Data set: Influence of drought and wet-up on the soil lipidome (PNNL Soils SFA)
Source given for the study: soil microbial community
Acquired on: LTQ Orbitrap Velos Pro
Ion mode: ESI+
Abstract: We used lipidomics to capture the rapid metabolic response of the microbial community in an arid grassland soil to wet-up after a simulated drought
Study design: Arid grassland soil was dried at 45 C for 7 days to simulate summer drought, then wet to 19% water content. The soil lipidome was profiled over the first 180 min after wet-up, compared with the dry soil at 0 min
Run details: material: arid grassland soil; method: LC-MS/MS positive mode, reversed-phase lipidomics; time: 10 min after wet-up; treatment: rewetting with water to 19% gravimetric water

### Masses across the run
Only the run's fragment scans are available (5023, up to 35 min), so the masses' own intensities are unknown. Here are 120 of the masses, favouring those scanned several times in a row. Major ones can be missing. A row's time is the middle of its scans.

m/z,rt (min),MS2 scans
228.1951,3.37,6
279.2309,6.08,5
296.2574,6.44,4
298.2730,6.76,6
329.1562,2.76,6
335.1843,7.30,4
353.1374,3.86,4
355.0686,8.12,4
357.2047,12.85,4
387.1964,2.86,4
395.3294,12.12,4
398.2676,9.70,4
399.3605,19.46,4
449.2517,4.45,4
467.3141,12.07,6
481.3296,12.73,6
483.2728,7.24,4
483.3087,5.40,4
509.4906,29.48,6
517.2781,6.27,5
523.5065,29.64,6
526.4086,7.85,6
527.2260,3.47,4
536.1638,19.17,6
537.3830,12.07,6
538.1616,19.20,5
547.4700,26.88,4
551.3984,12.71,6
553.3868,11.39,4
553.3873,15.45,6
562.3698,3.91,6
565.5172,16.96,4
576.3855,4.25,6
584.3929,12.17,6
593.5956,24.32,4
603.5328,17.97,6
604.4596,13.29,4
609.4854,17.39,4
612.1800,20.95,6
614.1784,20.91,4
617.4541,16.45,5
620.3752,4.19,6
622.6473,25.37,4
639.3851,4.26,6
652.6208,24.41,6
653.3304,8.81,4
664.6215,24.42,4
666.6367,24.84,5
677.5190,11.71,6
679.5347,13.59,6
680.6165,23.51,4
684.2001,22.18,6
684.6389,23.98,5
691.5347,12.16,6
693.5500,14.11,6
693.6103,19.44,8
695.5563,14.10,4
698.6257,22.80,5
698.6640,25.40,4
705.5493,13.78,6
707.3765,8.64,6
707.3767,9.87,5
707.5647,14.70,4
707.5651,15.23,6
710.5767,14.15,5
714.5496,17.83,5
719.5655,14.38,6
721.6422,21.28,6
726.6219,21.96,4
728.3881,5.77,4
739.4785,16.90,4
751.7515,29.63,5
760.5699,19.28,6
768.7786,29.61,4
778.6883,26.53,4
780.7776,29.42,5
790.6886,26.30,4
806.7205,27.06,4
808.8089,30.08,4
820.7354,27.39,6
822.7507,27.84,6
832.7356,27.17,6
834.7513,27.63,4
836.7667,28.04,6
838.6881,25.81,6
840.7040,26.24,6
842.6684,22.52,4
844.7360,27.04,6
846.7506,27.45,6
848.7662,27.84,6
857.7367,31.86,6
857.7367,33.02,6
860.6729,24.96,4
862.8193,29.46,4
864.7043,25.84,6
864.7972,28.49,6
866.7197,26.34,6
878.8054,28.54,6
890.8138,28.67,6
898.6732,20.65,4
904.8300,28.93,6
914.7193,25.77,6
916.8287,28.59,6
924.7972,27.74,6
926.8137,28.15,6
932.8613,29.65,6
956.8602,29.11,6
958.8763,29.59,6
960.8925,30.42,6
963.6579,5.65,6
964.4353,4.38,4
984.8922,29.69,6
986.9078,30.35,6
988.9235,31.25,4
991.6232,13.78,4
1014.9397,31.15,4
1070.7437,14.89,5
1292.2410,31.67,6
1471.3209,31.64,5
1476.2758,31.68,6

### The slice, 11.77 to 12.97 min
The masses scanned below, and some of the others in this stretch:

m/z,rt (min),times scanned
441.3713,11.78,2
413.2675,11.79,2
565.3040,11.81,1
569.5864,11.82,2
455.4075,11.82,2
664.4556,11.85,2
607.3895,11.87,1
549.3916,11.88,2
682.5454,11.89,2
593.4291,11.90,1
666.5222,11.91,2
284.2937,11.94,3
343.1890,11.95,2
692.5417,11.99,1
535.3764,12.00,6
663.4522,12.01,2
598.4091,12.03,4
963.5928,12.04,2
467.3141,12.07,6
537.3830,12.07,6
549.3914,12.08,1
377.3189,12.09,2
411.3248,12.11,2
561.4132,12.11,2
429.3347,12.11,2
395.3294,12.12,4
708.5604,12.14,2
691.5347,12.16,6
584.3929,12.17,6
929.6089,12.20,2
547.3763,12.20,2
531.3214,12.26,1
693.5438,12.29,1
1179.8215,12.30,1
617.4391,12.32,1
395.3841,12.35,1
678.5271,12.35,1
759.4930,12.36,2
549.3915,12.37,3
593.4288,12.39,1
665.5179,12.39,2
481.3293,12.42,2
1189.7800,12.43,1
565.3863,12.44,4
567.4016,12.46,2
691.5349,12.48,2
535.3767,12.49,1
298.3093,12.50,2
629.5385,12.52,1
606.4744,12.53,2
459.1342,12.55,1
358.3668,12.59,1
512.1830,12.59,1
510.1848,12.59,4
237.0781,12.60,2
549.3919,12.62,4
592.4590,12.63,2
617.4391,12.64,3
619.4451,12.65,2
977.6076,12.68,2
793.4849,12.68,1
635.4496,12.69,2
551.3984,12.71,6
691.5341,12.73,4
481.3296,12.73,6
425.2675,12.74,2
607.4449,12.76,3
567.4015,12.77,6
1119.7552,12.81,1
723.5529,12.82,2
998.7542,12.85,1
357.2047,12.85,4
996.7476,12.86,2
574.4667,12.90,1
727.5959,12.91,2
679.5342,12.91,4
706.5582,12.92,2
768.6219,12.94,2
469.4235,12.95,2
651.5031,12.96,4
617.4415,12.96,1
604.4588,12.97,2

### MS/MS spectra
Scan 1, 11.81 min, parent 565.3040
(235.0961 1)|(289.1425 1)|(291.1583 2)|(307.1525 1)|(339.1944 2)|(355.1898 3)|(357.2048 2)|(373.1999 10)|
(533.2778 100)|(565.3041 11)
Formula candidates: C34H46O5P+ 0.18. Mass differences fit CH4O to 533.2778.

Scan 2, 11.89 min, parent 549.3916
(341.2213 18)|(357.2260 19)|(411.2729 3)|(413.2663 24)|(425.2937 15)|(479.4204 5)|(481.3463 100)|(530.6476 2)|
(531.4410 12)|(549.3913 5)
Best ion formula, uncertain: C36H53O4+. Likely class: Prenol lipids. A better scan would help confirm this.
Assigned peaks:
- 549.3913: C36H53O4+ precursor
- 481.3463: C35H45O+
- 413.2663: C26H37O4+

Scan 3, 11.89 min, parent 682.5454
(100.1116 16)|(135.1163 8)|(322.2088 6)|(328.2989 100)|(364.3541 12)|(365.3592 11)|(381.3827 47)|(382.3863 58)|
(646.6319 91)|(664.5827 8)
Best ion formula, uncertain: C37H72N5O6+. This ion alone may not settle the call.
Assigned peaks:
- 381.3827: C24H49N2O+
- 328.2989: C23H38N+
- 135.1163: C10H15+
- 100.1116: C6H14N+

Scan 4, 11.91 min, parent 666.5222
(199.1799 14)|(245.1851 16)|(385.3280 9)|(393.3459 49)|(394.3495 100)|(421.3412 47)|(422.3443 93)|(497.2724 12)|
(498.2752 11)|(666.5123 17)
Best ion formula, uncertain: C37H69N4O6+. The selected precursor is its M+1 isotope peak.

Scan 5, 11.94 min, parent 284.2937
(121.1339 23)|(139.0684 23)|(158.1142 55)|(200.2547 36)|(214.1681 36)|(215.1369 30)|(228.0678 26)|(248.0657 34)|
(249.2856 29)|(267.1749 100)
Best ion formula, uncertain: C18H38NO+.

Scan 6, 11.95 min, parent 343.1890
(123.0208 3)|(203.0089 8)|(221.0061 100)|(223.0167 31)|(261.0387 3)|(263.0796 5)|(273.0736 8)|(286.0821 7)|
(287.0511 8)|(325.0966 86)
Ion formula C21H27O4+; adduct and structure open. A better scan would help confirm this. Much of the strong signal is not assigned to this ion.

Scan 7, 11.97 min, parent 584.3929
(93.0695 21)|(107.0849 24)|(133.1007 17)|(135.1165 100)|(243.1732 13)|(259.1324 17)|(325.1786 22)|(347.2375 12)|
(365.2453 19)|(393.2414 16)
Low-mass fragments fit 135.1165 C10H15+, 133.1007 C10H13+, 107.0849 C8H11+, 93.0695 C7H9+.

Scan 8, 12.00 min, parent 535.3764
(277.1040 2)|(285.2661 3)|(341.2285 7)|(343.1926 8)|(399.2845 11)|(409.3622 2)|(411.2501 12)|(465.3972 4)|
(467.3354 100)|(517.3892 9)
Best ion formula, uncertain: C35H51O4+. A better scan would help confirm this.

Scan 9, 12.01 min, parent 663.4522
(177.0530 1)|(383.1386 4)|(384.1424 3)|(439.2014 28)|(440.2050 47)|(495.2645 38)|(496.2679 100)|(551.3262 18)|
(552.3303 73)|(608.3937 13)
Ion formula C42H64O4P+; adduct and structure open. Much of the strong signal is not assigned to this ion.

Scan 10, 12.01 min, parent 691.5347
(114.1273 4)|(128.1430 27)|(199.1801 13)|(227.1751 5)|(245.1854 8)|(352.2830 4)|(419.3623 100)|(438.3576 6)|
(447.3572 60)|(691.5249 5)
Best ion formula, uncertain: C39H71N4O6+.
Assigned peaks:
- 447.3572: C27H47N2O3+
- 438.3576: C26H48NO4+
- 419.3623: C26H47N2O2+
- 245.1854: C12H25N2O3+
- 227.1751: C12H23N2O2+
- 199.1801: C11H23N2O+
- 128.1430: C8H18N+
- 114.1273: C7H16N+

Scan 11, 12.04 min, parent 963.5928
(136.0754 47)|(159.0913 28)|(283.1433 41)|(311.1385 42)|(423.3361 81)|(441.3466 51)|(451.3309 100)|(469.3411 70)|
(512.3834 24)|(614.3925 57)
Low-mass fragments fit 159.0913 C10H11N2+, 136.0754 C8H10NO+.

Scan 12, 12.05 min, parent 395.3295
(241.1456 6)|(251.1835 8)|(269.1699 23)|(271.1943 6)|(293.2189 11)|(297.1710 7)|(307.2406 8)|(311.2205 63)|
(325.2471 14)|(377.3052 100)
Ion formula C28H43O+; adduct and structure open. A better scan would help confirm this. Much of the strong signal is not assigned to this ion.

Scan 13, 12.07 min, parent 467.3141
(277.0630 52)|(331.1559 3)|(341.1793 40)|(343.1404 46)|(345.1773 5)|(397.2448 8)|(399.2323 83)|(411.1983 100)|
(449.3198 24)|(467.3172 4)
Best ion formula, uncertain: C30H43O4+. A better scan would help confirm this. Much of the strong signal is not assigned to this ion.

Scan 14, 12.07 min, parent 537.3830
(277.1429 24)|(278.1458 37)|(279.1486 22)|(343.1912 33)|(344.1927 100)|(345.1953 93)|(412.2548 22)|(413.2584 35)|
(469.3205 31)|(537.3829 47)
Mass differences fit C5H8 to 469.3205.

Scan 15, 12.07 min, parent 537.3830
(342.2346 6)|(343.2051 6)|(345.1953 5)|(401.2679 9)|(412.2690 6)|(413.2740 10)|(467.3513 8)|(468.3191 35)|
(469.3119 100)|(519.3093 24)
Best ion formula, uncertain: C35H51O4+. The selected precursor is its M+2 isotope peak.

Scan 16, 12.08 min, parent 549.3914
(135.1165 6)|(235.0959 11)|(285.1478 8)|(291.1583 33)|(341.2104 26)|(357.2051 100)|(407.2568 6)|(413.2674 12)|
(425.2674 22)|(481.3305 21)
Best ion formula, uncertain: C36H53O4+. Likely class: Prenol lipids.
Assigned peaks:
- 481.3305: C31H45O4+ (C5H8 lost)
- 425.2674: C27H37O4+
- 413.2674: C26H37O4+
- 407.2568: C27H35O3+
- 357.2051: C22H29O4+
- 341.2104: C22H29O3+
- 291.1583: C17H23O4+
- 285.1478: C18H21O3+
- 235.0959: C13H15O4+
- 135.1165: C10H15+

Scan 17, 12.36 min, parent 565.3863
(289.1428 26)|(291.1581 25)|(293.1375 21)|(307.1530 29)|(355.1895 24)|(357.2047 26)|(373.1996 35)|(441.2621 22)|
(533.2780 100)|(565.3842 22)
C36H53O5+; most likely C36H52O5 as [M+H]+. No structure assigned. Likely class: Prenol lipids.
Candidates for C36H52O5 [M+H]+, with the chance of each:
- CCC(C)C(=O)C12C(=O)C3=C(OC(C)(C)C4OC34)C(CC=C(C)C)(CC(CC=C(C)C)C1(C)CCC=C(C)C)C2=O (in silico) (0.10)
- CCC(C)C(=O)C12C(=O)C3(CC=C(C)CCC=C(C)C)CC(C(C4OC4(C)C)C(CC=C(C)C)(C3=O)C1=O)C2(C)C (0.04)
- something else (0.86)
Assigned peaks:
- 565.3842: C36H53O5+ precursor
- 441.2621: C27H37O5+
- 373.1996: C22H29O5+
- 357.2047: C22H29O4+
- 355.1895: C22H27O4+
- 307.1530: C17H23O5+
- 293.1375: C16H21O5+
- 291.1581: C17H23O4+
- 289.1428: C17H21O4+

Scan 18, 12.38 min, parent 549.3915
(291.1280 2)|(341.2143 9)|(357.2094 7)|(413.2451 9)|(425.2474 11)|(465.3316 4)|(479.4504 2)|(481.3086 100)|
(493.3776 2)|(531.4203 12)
Best ion formula, uncertain: C36H53O4+. A better scan would help confirm this. Much of the strong signal is not assigned to this ion.

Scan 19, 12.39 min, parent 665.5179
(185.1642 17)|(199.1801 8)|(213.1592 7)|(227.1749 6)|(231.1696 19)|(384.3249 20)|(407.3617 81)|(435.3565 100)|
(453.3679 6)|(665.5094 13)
C37H69N4O6+; most likely C37H68N4O6 as [M+H]+. No structure assigned.
Assigned peaks:
- 453.3679: C26H49N2O4+
- 435.3565: C26H47N2O3+
- 407.3617: C25H47N2O2+
- 384.3249: C26H42NO+
- 231.1696: C11H23N2O3+
- 227.1749: C12H23N2O2+
- 213.1592: C11H21N2O2+
- 199.1801: C11H23N2O+
- 185.1642: C10H21N2O+

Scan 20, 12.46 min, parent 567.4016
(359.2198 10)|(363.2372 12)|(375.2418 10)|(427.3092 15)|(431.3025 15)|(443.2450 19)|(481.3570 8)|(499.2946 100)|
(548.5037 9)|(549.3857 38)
Best ion formula, uncertain: C36H55O5+. A better scan would help confirm this. Much of the strong signal is not assigned to this ion.

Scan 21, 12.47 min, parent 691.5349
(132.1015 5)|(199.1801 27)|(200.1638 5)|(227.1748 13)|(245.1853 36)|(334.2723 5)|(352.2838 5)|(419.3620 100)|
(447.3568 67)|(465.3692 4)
Best ion formula, uncertain: C39H71N4O6+.
Assigned peaks:
- 465.3692: C27H49N2O4+
- 447.3568: C27H47N2O3+
- 419.3620: C26H47N2O2+
- 352.2838: C21H38NO3+
- 334.2723: C21H36NO2+
- 245.1853: C12H25N2O3+
- 227.1748: C12H23N2O2+
- 200.1638: C11H22NO2+
- 199.1801: C11H23N2O+
- 132.1015: C6H14NO2+

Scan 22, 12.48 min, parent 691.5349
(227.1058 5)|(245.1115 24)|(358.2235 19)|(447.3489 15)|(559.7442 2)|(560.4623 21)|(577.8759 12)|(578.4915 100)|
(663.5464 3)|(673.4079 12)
Reads as inorganic or metal-containing ion. A better scan would help confirm this.

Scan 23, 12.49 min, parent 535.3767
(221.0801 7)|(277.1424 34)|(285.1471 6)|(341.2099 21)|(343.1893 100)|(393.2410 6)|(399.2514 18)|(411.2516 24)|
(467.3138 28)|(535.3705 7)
Best ion formula, uncertain: C35H51O4+. Likely class: Prenol lipids.
Assigned peaks:
- 535.3705: C35H51O4+ precursor
- 467.3138: C30H43O4+ (C5H8 lost)
- 411.2516: C26H35O4+
- 399.2514: C25H35O4+
- 393.2410: C26H33O3+
- 343.1893: C21H27O4+
- 341.2099: C22H29O3+
- 285.1471: C18H21O3+
- 277.1424: C16H21O4+
- 221.0801: C12H13O4+

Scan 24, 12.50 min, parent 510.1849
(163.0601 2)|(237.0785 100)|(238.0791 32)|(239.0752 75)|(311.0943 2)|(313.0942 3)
Formula candidates: C26H28N3O8+ 0.17.

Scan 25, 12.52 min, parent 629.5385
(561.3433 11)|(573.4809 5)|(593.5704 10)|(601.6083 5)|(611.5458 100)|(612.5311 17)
Reads as inorganic or metal-containing ion.

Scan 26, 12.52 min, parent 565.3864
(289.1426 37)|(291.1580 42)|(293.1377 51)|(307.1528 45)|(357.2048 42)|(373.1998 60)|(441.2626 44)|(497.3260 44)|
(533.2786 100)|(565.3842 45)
C36H53O5+; most likely C36H52O5 as [M+H]+. No structure assigned. Likely class: Prenol lipids.
Candidates for C36H52O5 [M+H]+, with the chance of each:
- CCC(C)C(=O)C12C(=O)C3=C(OC(C)(C)C4OC34)C(CC=C(C)C)(CC(CC=C(C)C)C1(C)CCC=C(C)C)C2=O (in silico) (0.10)
- CCC(C)C(=O)C12C(=O)C3(CC=C(C)CCC=C(C)C)CC(C(C4OC4(C)C)C(CC=C(C)C)(C3=O)C1=O)C2(C)C (0.04)
- something else (0.86)
Assigned peaks:
- 565.3842: C36H53O5+ precursor
- 497.3260: C31H45O5+ (C5H8 lost)
- 441.2626: C27H37O5+
- 373.1998: C22H29O5+
- 357.2048: C22H29O4+
- 307.1528: C17H23O5+
- 293.1377: C16H21O5+
- 291.1580: C17H23O4+
- 289.1426: C17H21O4+

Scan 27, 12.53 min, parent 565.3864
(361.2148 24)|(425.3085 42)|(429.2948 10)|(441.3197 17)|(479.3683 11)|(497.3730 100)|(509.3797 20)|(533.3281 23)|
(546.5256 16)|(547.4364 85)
Best ion formula, uncertain: C36H53O5+. A better scan would help confirm this.

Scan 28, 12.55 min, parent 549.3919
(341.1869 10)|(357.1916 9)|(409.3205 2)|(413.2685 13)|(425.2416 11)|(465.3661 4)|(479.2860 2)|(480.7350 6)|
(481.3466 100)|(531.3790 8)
Best ion formula, uncertain: C36H53O4+. Likely class: Prenol lipids. A better scan would help confirm this.
Assigned peaks:
- 531.3790: C36H51O3+ (H2O lost)
- 481.3466: C35H45O+
- 413.2685: C26H37O4+

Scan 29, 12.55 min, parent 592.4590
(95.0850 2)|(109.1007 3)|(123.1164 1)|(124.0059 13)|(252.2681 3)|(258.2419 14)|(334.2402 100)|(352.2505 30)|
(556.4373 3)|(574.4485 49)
[M+H]+ of C32H65NO6S; a weak lead is CC(C)CCCCCCCCCCCC(O)C(CS(=O)(=O)O)NC(=O)C(O)CCCCCCCCCCC(C)C or something close to it. Likely class: Fatty Acyls.
Candidates for C32H65NO6S [M+H]+, with the chance of each:
- CC(C)CCCCCCCCCCCC(O)C(CS(=O)(=O)O)NC(=O)C(O)CCCCCCCCCCC(C)C (0.40)
- CCCCCCCCCCCCCCC(O)C(CS(=O)(=O)O)NC(=O)C(O)CCCCCCCCCCCCC (0.10)
- something else (0.50)
Assigned peaks:
- 574.4485: C32H64NO5S+ (H2O lost)
- 352.2505: C17H38NO4S+
- 334.2402: C17H36NO3S+
- 258.2419: C15H32NO2+
- 124.0059: C2H6NO3S+

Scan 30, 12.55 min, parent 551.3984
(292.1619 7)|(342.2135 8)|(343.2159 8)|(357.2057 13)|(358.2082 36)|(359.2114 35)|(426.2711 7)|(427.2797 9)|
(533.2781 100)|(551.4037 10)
Best ion formula, uncertain: C36H53O4+. The selected precursor is its M+2 isotope peak.

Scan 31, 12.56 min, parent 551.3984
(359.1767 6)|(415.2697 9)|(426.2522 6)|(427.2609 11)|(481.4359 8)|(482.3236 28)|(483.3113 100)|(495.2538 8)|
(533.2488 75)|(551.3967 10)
Best ion formula, uncertain: C36H53O4+. The selected precursor is its M+2 isotope peak.

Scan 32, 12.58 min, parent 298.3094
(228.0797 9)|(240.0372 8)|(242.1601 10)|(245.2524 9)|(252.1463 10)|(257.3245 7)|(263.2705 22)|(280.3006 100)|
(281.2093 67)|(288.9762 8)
Best ion formula, uncertain: C19H40NO+.

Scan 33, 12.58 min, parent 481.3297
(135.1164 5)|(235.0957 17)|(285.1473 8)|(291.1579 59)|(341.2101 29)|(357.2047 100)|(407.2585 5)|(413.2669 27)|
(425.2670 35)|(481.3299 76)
Best ion formula, uncertain: C31H45O4+.
Assigned peaks:
- 481.3299: C31H45O4+ precursor
- 425.2670: C27H37O4+ (C4H8 lost)
- 413.2669: C26H37O4+ (C5H8 lost)
- 407.2585: C27H35O3+ (C4H10O lost)
- 357.2047: C22H29O4+
- 341.2101: C22H29O3+
- 291.1579: C17H23O4+
- 285.1473: C18H21O3+
- 235.0957: C13H15O4+
- 135.1164: C10H15+

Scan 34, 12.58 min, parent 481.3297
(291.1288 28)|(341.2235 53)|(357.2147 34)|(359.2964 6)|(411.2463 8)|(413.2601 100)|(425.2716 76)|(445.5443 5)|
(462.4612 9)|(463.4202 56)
Best ion formula, uncertain: C31H45O4+. A better scan would help confirm this. Much of the strong signal is not assigned to this ion.

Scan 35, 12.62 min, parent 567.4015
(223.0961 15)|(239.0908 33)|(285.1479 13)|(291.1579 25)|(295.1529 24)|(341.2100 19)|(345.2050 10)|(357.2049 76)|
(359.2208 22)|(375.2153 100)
C36H55O5+; most likely C36H54O5 as [M+H]+. No structure assigned. Likely class: Prenol lipids.
Candidates for C36H54O5 [M+H]+, with the chance of each:
- CCC(C)C(=O)C12C(=O)C3(CC=C(C)CCC=C(C)C)CC(CC(C(C)(C)O)C(CC=C(C)C)(C3=O)C1=O)C2(C)C (0.06)
- CCC(C)C(=O)C1C(=O)C2(CC=C(C)C)OC(=O)C(CC=C(C)CCC=C(C)C)(CC(CC=C(C)C)C1(C)C)C2=O (0.04)
- something else (0.90)
Assigned peaks:
- 375.2153: C22H31O5+
- 359.2208: C22H31O4+
- 357.2049: C22H29O4+
- 345.2050: C21H29O4+
- 341.2100: C22H29O3+
- 295.1529: C16H23O5+
- 291.1579: C17H23O4+
- 285.1479: C18H21O3+
- 239.0908: C12H15O5+
- 223.0961: C12H15O4+

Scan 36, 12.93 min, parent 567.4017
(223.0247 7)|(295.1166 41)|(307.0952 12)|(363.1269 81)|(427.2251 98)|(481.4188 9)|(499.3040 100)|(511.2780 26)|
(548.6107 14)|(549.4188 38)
Best ion formula, uncertain: C36H55O5+. A better scan would help confirm this. Much of the strong signal is not assigned to this ion.

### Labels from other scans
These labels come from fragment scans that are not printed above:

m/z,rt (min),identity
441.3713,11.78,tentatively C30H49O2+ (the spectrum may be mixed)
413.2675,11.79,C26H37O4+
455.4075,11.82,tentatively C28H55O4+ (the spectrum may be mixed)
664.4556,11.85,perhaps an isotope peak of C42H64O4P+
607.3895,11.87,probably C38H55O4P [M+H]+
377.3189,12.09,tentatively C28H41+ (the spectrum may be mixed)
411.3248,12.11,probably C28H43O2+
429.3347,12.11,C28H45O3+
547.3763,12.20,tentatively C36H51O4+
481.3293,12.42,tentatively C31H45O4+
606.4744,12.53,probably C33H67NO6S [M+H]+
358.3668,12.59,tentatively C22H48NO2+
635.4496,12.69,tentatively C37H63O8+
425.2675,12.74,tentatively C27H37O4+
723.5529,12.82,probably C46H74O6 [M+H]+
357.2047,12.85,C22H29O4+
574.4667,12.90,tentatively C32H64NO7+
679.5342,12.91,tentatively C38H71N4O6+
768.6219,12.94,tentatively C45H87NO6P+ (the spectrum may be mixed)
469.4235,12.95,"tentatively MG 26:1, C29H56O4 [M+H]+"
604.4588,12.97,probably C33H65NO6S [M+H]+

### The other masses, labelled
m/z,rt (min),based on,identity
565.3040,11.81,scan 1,unknown
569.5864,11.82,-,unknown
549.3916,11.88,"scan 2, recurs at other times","tentatively C36H53O4+ (perhaps background, or a peak's tail)"
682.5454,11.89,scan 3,tentatively C37H72N5O6+
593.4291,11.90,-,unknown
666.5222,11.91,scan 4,perhaps an isotope peak of C37H69N4O6+
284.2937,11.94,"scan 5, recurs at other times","tentatively C18H38NO+ (perhaps background, or a peak's tail)"
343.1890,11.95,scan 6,probably C21H27O4+ (the spectrum may be mixed)
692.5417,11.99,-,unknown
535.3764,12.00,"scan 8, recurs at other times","tentatively C35H51O4+ (perhaps background, or a peak's tail)"
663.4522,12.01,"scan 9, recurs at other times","probably C42H64O4P+ (the spectrum may be mixed) (perhaps background, or a peak's tail)"
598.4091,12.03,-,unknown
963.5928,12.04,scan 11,unknown
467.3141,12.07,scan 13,tentatively C30H43O4+ (the spectrum may be mixed)
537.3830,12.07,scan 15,perhaps an isotope peak of C35H51O4+
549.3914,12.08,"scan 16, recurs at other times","tentatively C36H53O4+ (perhaps background, or a peak's tail)"
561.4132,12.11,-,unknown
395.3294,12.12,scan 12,probably C28H43O+ (the spectrum may be mixed)
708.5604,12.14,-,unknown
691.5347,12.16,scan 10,tentatively C39H71N4O6+
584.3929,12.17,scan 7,unknown
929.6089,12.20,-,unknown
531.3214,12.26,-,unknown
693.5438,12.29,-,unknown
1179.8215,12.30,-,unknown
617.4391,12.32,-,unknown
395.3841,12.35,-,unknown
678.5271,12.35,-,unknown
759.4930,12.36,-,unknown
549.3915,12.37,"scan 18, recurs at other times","tentatively C36H53O4+ (the spectrum may be mixed) (perhaps background, or a peak's tail)"
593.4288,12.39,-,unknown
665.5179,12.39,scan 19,probably C37H68N4O6 [M+H]+
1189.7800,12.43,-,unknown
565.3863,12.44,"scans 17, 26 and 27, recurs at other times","probably C36H52O5 [M+H]+ (perhaps background, or a peak's tail)"
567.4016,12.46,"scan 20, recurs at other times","tentatively C36H55O5+ (the spectrum may be mixed) (perhaps background, or a peak's tail)"
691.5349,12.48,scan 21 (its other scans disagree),tentatively C39H71N4O6+
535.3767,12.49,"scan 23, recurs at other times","tentatively C35H51O4+ (perhaps background, or a peak's tail)"
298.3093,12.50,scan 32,tentatively C19H40NO+
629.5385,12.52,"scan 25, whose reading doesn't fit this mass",unknown
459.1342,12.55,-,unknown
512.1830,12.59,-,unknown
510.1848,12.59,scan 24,unknown
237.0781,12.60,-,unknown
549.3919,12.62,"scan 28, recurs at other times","tentatively C36H53O4+ (perhaps background, or a peak's tail)"
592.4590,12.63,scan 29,"tentatively CC(C)CCCCCCCCCCCC(O)C(CS(=O)(=O)O)NC(=O)C(O)CCCCCCCCCCC(C)C or an isomer, C32H65NO6S [M+H]+"
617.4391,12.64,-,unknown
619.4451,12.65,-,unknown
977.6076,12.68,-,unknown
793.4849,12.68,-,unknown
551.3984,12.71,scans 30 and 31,perhaps an isotope peak of C36H53O4+
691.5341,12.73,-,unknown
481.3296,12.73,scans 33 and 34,tentatively C31H45O4+
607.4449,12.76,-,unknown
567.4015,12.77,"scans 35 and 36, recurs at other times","probably C36H54O5 [M+H]+ (perhaps background, or a peak's tail)"
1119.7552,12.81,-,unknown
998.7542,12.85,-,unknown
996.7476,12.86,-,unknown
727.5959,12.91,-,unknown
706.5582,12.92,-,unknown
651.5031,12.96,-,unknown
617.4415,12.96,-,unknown